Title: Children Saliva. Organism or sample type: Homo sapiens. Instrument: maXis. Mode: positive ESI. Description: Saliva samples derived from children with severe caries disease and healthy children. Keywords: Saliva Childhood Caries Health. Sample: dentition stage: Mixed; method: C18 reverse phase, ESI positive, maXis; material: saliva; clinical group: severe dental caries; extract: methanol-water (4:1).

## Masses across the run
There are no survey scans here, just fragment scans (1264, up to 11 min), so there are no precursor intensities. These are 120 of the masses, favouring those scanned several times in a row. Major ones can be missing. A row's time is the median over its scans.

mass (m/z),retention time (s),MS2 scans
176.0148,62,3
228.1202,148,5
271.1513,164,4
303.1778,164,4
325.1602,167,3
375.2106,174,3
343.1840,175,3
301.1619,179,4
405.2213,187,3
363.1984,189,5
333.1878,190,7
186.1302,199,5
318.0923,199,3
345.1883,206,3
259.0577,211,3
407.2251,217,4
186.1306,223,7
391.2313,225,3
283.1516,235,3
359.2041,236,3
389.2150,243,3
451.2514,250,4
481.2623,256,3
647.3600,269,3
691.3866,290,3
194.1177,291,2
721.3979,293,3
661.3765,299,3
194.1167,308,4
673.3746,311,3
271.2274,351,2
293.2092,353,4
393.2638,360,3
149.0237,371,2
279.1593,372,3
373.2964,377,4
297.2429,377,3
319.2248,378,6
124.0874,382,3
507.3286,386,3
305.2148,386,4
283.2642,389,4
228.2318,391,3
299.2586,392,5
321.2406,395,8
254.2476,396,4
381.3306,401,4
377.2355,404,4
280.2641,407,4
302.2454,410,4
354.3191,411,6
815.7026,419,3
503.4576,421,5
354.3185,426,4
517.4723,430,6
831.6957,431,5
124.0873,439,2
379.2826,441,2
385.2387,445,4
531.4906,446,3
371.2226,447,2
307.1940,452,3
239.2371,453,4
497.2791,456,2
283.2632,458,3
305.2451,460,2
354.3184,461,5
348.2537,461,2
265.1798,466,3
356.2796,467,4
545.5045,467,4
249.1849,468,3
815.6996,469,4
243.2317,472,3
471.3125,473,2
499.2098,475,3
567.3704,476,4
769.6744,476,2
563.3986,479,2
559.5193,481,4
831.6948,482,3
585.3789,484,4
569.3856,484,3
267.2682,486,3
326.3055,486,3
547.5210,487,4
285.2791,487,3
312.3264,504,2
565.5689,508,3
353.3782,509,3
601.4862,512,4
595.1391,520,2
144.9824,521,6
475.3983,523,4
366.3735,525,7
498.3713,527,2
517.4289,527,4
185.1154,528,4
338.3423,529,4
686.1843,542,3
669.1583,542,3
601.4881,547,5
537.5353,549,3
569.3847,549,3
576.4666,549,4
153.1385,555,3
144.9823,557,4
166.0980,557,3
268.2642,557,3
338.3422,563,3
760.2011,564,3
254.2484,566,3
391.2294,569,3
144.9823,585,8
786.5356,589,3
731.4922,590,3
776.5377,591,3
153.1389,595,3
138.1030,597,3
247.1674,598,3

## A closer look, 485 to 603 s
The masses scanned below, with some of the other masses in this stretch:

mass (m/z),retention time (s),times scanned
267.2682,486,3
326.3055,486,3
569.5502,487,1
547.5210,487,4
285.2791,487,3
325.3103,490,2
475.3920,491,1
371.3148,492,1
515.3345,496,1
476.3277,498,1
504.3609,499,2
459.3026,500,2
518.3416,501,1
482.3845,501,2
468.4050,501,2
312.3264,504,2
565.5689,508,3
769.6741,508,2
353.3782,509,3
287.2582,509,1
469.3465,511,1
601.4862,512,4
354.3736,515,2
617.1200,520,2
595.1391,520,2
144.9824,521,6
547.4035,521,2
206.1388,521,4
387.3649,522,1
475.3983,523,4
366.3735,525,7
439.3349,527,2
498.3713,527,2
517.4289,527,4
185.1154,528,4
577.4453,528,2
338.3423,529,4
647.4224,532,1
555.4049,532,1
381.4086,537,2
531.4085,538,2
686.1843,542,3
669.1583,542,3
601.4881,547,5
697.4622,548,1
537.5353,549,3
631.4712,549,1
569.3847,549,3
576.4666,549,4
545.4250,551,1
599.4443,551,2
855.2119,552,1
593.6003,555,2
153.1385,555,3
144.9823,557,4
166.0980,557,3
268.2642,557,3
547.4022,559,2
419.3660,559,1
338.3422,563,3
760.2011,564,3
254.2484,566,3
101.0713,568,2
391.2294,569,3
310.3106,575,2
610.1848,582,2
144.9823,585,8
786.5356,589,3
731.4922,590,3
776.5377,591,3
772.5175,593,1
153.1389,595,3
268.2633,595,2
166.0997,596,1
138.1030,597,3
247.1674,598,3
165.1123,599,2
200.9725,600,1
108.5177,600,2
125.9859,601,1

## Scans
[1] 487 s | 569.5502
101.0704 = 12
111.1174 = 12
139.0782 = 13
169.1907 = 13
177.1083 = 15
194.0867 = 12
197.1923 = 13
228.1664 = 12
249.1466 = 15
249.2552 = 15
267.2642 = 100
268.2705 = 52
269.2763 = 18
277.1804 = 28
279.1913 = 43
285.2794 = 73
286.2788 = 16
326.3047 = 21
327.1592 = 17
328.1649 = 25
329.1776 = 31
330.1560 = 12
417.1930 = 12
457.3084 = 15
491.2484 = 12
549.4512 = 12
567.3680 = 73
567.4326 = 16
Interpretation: Best ion formula, uncertain: C36H73O4+. Much of the strong signal is not assigned to this ion.

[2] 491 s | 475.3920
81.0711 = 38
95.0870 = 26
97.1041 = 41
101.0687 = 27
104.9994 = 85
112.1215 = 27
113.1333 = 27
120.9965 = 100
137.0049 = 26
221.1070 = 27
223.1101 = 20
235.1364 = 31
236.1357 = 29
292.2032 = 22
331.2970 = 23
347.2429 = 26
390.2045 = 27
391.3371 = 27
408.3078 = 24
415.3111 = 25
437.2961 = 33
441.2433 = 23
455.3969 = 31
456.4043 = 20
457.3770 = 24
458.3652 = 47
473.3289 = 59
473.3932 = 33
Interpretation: Mass differences fit NH3 to 458.3652. Fragments with one fitting formula: 113.1333 C8H17+. Formula: undetermined. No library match.

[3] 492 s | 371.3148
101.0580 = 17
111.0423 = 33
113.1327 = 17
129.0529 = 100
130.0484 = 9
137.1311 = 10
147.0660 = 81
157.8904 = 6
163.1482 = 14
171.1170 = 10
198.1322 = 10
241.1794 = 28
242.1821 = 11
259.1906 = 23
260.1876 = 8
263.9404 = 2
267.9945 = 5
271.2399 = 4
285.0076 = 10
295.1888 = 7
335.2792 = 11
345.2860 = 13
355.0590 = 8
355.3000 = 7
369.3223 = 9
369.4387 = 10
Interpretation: Composition C22H43O4+; not identified further. A better scan would help confirm this.

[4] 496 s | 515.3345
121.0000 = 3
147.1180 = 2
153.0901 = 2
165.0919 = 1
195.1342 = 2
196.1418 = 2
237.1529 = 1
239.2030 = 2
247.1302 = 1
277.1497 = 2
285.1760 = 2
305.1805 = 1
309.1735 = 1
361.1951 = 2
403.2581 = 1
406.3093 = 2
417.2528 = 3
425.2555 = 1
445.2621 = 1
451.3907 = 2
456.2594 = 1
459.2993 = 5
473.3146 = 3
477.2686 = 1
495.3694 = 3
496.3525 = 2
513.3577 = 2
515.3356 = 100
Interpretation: Mass differences fit C3H9N to 456.2594. Fragments with one fitting formula: 165.0919 C10H13O2+. Formula: undetermined. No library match.

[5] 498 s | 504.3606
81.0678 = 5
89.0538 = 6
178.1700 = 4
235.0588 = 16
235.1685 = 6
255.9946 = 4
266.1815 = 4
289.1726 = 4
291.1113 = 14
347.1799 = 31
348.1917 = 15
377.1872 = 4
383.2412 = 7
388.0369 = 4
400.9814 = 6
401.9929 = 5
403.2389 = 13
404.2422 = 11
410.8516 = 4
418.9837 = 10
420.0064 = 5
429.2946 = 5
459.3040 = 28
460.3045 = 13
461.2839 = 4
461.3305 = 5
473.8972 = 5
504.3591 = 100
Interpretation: Best ion formula, uncertain: C32H46N3O2+. A better scan would help confirm this.

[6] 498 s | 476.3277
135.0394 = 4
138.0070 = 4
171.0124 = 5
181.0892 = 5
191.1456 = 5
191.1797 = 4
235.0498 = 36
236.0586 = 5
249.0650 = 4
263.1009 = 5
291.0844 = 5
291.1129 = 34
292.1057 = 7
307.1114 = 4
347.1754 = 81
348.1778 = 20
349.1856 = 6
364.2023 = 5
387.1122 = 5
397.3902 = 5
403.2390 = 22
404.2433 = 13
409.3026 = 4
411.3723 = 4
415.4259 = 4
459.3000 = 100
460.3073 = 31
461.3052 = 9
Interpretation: Tentatively bis(2,4-ditert-butylphenyl) hydrogen phosphite, CC(C)(C)c1ccc(OP(O)Oc2ccc(C(C)(C)C)cc2C(C)(C)C)c(C(C)(C)C)c1 (C28H43O3P, [M+NH4]+). Class: Benzene and substituted derivatives.
Ranked candidates for C28H43O3P [M+NH4]+: bis(2,4-ditert-butylphenyl) hydrogen phosphite, CC(C)(C)c1ccc(OP(O)Oc2ccc(C(C)(C)C)cc2C(C)(C)C)c(C(C)(C)C)c1, p=0.53; none of these, p=0.47
Peak formulas, by exact mass: 191.1797 C14H23+; 291.1129 C16H20O3P+; 347.1754 C20H28O3P+; 364.2023 C20H31NO3P+; 403.2390 C24H36O3P+; 459.3000 C28H44O3P+; 460.3073 C28H45O3P+•

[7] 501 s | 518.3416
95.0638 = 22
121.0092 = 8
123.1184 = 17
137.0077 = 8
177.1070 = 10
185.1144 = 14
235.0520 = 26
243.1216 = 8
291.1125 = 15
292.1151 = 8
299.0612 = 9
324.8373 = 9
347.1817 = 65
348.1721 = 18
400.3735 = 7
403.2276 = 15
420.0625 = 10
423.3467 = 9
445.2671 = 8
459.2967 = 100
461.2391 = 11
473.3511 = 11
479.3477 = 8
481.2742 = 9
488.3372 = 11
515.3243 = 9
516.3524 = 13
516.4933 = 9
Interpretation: Best ion formula, uncertain: C30H49NO4P+. A better scan would help confirm this. Much of the strong signal is not assigned to this ion.

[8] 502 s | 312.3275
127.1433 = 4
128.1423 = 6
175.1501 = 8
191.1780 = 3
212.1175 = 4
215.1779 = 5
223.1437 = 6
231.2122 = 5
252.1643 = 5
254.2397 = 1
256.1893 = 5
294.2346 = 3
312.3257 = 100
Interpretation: Best ion formula, uncertain: C20H42NO+. A better scan would help confirm this.

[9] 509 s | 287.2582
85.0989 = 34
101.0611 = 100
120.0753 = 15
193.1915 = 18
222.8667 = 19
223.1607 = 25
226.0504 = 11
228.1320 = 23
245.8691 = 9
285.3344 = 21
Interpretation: Best ion formula, uncertain: C17H35O3+. Much of the strong signal is not assigned to this ion.

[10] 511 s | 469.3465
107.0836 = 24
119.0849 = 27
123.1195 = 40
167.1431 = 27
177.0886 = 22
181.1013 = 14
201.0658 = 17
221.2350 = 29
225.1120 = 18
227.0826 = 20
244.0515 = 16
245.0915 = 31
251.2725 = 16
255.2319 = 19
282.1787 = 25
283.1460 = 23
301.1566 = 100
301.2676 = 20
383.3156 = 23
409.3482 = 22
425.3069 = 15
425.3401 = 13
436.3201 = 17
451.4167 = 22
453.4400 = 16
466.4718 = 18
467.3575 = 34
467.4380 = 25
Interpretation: Best ion formula, uncertain: C27H50O4P+. A better scan would help confirm this.

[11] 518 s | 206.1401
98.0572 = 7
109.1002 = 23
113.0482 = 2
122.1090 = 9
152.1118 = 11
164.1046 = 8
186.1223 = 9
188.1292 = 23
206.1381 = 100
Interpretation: Tentatively Dexpanthenol, CC(C)(CO)C(O)C(=O)NCCCO (C9H19NO4, [M+H]+). A better scan would help confirm this.
Ranked candidates for C9H19NO4 [M+H]+: Dexpanthenol, CC(C)(CO)C(O)C(=O)NCCCO, p=0.65; none of these, p=0.35
Peak formulas, by exact mass: 109.1002 C8H13+; 188.1292 C9H18NO3+; 206.1381 precursor

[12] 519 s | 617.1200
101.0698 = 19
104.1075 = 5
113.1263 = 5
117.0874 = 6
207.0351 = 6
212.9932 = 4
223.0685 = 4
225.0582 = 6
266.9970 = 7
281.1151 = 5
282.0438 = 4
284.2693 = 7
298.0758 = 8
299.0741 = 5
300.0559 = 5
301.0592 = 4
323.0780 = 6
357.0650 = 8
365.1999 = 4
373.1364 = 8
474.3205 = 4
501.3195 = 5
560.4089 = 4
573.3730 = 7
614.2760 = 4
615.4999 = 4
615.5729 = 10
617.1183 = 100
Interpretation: Fragments with one fitting formula: 104.1075 C5H14NO+, 101.0698 C4H9N2O+. Commonly read as 104.1075 (choline), though other structures fit. Formula: undetermined. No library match.

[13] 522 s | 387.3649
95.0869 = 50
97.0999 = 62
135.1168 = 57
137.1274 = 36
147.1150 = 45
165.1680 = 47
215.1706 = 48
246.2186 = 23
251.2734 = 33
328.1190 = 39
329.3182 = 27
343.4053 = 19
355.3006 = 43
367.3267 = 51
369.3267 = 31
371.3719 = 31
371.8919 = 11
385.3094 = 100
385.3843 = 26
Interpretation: Best ion formula, uncertain: C27H47O+. A better scan would help confirm this. Much of the strong signal is not assigned to this ion.

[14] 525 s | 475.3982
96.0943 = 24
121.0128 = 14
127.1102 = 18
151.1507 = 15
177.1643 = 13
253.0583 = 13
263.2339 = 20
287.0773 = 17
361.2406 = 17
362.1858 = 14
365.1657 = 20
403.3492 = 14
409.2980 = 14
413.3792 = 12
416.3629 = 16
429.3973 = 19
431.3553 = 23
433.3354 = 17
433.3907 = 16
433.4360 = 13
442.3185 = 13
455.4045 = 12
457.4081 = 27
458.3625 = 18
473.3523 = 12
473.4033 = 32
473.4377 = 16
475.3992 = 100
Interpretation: Formula: undetermined. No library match.

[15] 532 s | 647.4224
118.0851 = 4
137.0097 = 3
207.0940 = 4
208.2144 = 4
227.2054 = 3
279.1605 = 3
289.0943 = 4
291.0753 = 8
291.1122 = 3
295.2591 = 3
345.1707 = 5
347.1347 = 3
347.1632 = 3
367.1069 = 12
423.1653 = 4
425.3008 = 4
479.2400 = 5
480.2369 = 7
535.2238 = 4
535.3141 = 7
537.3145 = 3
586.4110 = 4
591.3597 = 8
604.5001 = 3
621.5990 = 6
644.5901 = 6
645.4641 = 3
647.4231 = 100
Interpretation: Mass differences fit C4H8 to 591.3597. Fragments with one fitting formula: 118.0851 C5H12NO2+. Formula: undetermined. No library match.

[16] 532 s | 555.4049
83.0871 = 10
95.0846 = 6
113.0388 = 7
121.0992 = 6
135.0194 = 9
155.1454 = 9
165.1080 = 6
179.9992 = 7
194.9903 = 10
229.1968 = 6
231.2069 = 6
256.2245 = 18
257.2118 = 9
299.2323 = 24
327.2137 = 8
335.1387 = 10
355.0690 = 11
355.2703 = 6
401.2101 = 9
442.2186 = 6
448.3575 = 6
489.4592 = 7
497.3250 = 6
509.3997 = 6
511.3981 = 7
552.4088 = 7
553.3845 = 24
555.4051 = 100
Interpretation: Mass differences fit CH2O2 to 509.3997. Fragments with one fitting formula: 113.0388 C9H5+. Formula: undetermined. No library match.

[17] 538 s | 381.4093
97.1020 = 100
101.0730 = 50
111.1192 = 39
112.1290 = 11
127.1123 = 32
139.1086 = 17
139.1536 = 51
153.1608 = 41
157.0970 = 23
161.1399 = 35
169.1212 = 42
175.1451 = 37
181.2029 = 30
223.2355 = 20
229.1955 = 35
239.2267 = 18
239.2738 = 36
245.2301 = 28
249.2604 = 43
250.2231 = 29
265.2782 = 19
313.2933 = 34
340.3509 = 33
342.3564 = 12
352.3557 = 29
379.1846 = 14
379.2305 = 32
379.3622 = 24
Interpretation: Best ion formula, uncertain: C26H53O+. Much of the strong signal is not assigned to this ion.

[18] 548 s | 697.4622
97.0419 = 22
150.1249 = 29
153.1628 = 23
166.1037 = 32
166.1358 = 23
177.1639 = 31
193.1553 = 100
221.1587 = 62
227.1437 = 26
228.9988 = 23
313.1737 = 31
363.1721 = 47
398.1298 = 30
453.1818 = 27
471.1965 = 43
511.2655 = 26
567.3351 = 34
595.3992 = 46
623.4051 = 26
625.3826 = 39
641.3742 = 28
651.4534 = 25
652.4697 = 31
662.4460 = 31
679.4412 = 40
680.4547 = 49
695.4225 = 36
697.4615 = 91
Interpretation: Mass differences fit CH2O2 to 651.4534. Fragments with one fitting formula: 153.1628 C11H21+. Formula: undetermined. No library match.

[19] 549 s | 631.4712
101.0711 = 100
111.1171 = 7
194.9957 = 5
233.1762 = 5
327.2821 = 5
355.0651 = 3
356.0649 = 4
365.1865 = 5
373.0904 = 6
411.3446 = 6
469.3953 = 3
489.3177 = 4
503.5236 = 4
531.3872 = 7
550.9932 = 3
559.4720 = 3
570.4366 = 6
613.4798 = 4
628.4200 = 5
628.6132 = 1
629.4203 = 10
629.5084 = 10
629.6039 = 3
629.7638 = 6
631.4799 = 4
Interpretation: Fragments with one fitting formula: 111.1171 C8H15+, 101.0711 C4H9N2O+. Formula: undetermined. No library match.

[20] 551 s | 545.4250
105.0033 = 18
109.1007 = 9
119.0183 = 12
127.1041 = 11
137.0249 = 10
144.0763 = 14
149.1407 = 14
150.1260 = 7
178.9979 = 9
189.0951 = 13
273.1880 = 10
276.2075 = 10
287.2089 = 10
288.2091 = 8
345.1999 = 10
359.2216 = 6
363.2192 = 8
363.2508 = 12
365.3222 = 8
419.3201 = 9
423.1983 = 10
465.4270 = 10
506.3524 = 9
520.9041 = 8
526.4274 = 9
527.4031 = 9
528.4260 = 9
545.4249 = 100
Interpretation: Fragments with one fitting formula: 149.1407 C5H17N4O+, 109.1007 C8H13+. Formula: undetermined. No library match.

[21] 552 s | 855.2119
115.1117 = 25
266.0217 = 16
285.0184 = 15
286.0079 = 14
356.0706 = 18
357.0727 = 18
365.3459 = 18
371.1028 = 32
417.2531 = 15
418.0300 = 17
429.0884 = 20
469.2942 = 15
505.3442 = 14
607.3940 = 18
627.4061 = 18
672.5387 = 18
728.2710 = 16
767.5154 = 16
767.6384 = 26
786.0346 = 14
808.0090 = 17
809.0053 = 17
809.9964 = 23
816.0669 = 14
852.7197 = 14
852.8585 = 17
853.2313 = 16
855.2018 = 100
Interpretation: Best ion formula, uncertain: C42H40NaO18+.

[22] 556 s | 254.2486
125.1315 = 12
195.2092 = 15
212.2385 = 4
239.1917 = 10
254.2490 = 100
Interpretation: Ion C16H32NO+, likely [M+H]+ of C16H31NO; structure open.
Peak formulas, by exact mass: 125.1315 C9H17+; 195.2092 C14H27+; 212.2385 C14H30N+; 254.2490 precursor

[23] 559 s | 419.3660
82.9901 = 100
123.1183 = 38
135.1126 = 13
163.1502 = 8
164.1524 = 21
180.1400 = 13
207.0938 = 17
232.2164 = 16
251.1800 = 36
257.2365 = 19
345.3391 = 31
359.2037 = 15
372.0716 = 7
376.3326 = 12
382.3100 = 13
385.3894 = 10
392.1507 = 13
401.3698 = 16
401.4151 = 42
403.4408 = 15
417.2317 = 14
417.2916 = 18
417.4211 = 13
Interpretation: Best ion formula, uncertain: C24H52O3P+. A better scan would help confirm this. Much of the strong signal is not assigned to this ion.

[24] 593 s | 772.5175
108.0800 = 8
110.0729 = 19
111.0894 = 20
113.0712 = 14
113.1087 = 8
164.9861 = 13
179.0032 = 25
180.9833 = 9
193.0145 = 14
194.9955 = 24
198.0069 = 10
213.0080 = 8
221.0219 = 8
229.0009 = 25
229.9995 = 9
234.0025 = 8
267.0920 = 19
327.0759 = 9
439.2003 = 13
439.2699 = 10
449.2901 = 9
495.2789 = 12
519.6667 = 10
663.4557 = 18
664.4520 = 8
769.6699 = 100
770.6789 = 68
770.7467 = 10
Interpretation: Fragments with one fitting formula: 113.0712 C5H9N2O+, 108.0800 C7H10N+. Formula: undetermined. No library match.

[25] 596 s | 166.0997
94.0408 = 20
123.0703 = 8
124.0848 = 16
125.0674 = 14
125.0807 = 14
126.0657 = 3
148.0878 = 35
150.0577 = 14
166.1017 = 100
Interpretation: Mass differences fit H2O to 148.0878. Formula: undetermined. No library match.

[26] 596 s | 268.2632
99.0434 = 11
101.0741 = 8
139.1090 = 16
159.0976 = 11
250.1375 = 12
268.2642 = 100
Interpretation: Best ion formula, uncertain: C17H34NO+. A better scan would help confirm this.

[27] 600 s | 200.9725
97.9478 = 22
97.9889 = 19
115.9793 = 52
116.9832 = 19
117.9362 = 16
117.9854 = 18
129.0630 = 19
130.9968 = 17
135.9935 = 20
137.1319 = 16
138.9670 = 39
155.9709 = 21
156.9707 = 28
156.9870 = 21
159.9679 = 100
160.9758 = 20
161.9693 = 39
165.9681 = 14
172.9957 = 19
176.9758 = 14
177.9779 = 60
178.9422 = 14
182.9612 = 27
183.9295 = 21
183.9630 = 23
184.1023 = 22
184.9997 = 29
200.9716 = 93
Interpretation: Mass differences fit H2O to 182.9612. Formula: undetermined. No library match.

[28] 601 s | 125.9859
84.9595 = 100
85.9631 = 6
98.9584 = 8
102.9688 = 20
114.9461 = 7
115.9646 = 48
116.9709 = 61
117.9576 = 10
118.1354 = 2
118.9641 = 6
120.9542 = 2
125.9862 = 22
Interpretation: Reads as inorganic or metal-containing ion.

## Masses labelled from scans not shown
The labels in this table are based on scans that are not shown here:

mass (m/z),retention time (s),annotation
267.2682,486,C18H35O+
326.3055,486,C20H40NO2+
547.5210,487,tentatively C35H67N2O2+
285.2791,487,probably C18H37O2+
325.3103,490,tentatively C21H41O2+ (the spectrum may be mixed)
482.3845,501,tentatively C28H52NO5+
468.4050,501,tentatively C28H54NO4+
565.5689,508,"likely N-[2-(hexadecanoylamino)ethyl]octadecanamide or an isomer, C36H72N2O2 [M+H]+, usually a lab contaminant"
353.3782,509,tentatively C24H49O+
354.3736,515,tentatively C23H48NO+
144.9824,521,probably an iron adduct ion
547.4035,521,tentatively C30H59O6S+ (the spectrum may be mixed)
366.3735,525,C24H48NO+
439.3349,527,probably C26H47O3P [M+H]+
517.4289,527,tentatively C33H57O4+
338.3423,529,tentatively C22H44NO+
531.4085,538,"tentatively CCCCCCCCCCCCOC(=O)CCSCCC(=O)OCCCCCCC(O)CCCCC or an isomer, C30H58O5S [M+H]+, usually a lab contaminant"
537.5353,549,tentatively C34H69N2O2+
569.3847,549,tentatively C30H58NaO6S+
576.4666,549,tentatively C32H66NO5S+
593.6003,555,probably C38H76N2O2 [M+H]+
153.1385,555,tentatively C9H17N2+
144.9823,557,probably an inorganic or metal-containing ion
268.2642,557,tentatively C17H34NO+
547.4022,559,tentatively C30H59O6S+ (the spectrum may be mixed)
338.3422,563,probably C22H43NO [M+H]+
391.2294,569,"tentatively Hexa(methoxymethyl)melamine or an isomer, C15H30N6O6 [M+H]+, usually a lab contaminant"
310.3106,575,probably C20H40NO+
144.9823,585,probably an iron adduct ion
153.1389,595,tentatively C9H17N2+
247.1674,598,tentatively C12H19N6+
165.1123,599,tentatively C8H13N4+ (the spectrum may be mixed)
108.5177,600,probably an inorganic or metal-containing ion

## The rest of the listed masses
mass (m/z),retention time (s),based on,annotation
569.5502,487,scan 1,tentatively C36H73O4+ (the spectrum may be mixed)
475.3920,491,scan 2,no label
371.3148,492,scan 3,probably C22H43O4+
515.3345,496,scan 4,no label
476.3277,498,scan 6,"tentatively bis(2,4-ditert-butylphenyl) hydrogen phosphite, C28H43O3P [M+NH4]+, usually a lab contaminant"
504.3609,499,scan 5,tentatively C32H46N3O2+
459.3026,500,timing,"probably [M+H]+ of the molecule that gives 476.3277 (C28H43O3P), usually a lab contaminant"
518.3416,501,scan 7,tentatively C30H49NO4P+ (the spectrum may be mixed)
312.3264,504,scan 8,tentatively C20H42NO+
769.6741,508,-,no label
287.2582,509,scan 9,tentatively C17H35O3+ (the spectrum may be mixed)
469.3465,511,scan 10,tentatively C27H50O4P+
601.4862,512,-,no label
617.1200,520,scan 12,no label
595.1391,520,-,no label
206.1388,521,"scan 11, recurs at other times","tentatively Dexpanthenol, C9H19NO4 [M+H]+ (perhaps background, or a peak's tail)"
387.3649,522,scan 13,tentatively C27H47O+ (the spectrum may be mixed)
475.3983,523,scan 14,no label
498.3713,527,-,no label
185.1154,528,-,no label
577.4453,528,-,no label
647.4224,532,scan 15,no label
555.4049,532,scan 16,no label
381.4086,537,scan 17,tentatively C26H53O+ (the spectrum may be mixed)
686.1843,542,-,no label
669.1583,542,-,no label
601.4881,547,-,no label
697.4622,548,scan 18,no label
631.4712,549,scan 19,no label
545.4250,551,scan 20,no label
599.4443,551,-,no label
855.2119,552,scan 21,tentatively C42H40NaO18+
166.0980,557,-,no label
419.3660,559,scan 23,tentatively C24H52O3P+ (the spectrum may be mixed)
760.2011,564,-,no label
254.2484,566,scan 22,probably C16H31NO [M+H]+
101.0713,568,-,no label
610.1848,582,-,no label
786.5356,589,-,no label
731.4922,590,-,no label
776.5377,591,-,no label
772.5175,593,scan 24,no label
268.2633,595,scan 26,tentatively C17H34NO+
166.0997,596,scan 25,no label
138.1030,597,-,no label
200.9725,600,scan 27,no label
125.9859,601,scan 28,probably an inorganic or metal-containing ion

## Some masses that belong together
- At 498 s, 2 masses probably come from one molecule, tentatively bis(2,4-ditert-butylphenyl) hydrogen phosphite (C28H43O3P), usually a lab contaminant: 476.3277 [M+NH4]+ and 459.3026 [M+H]+.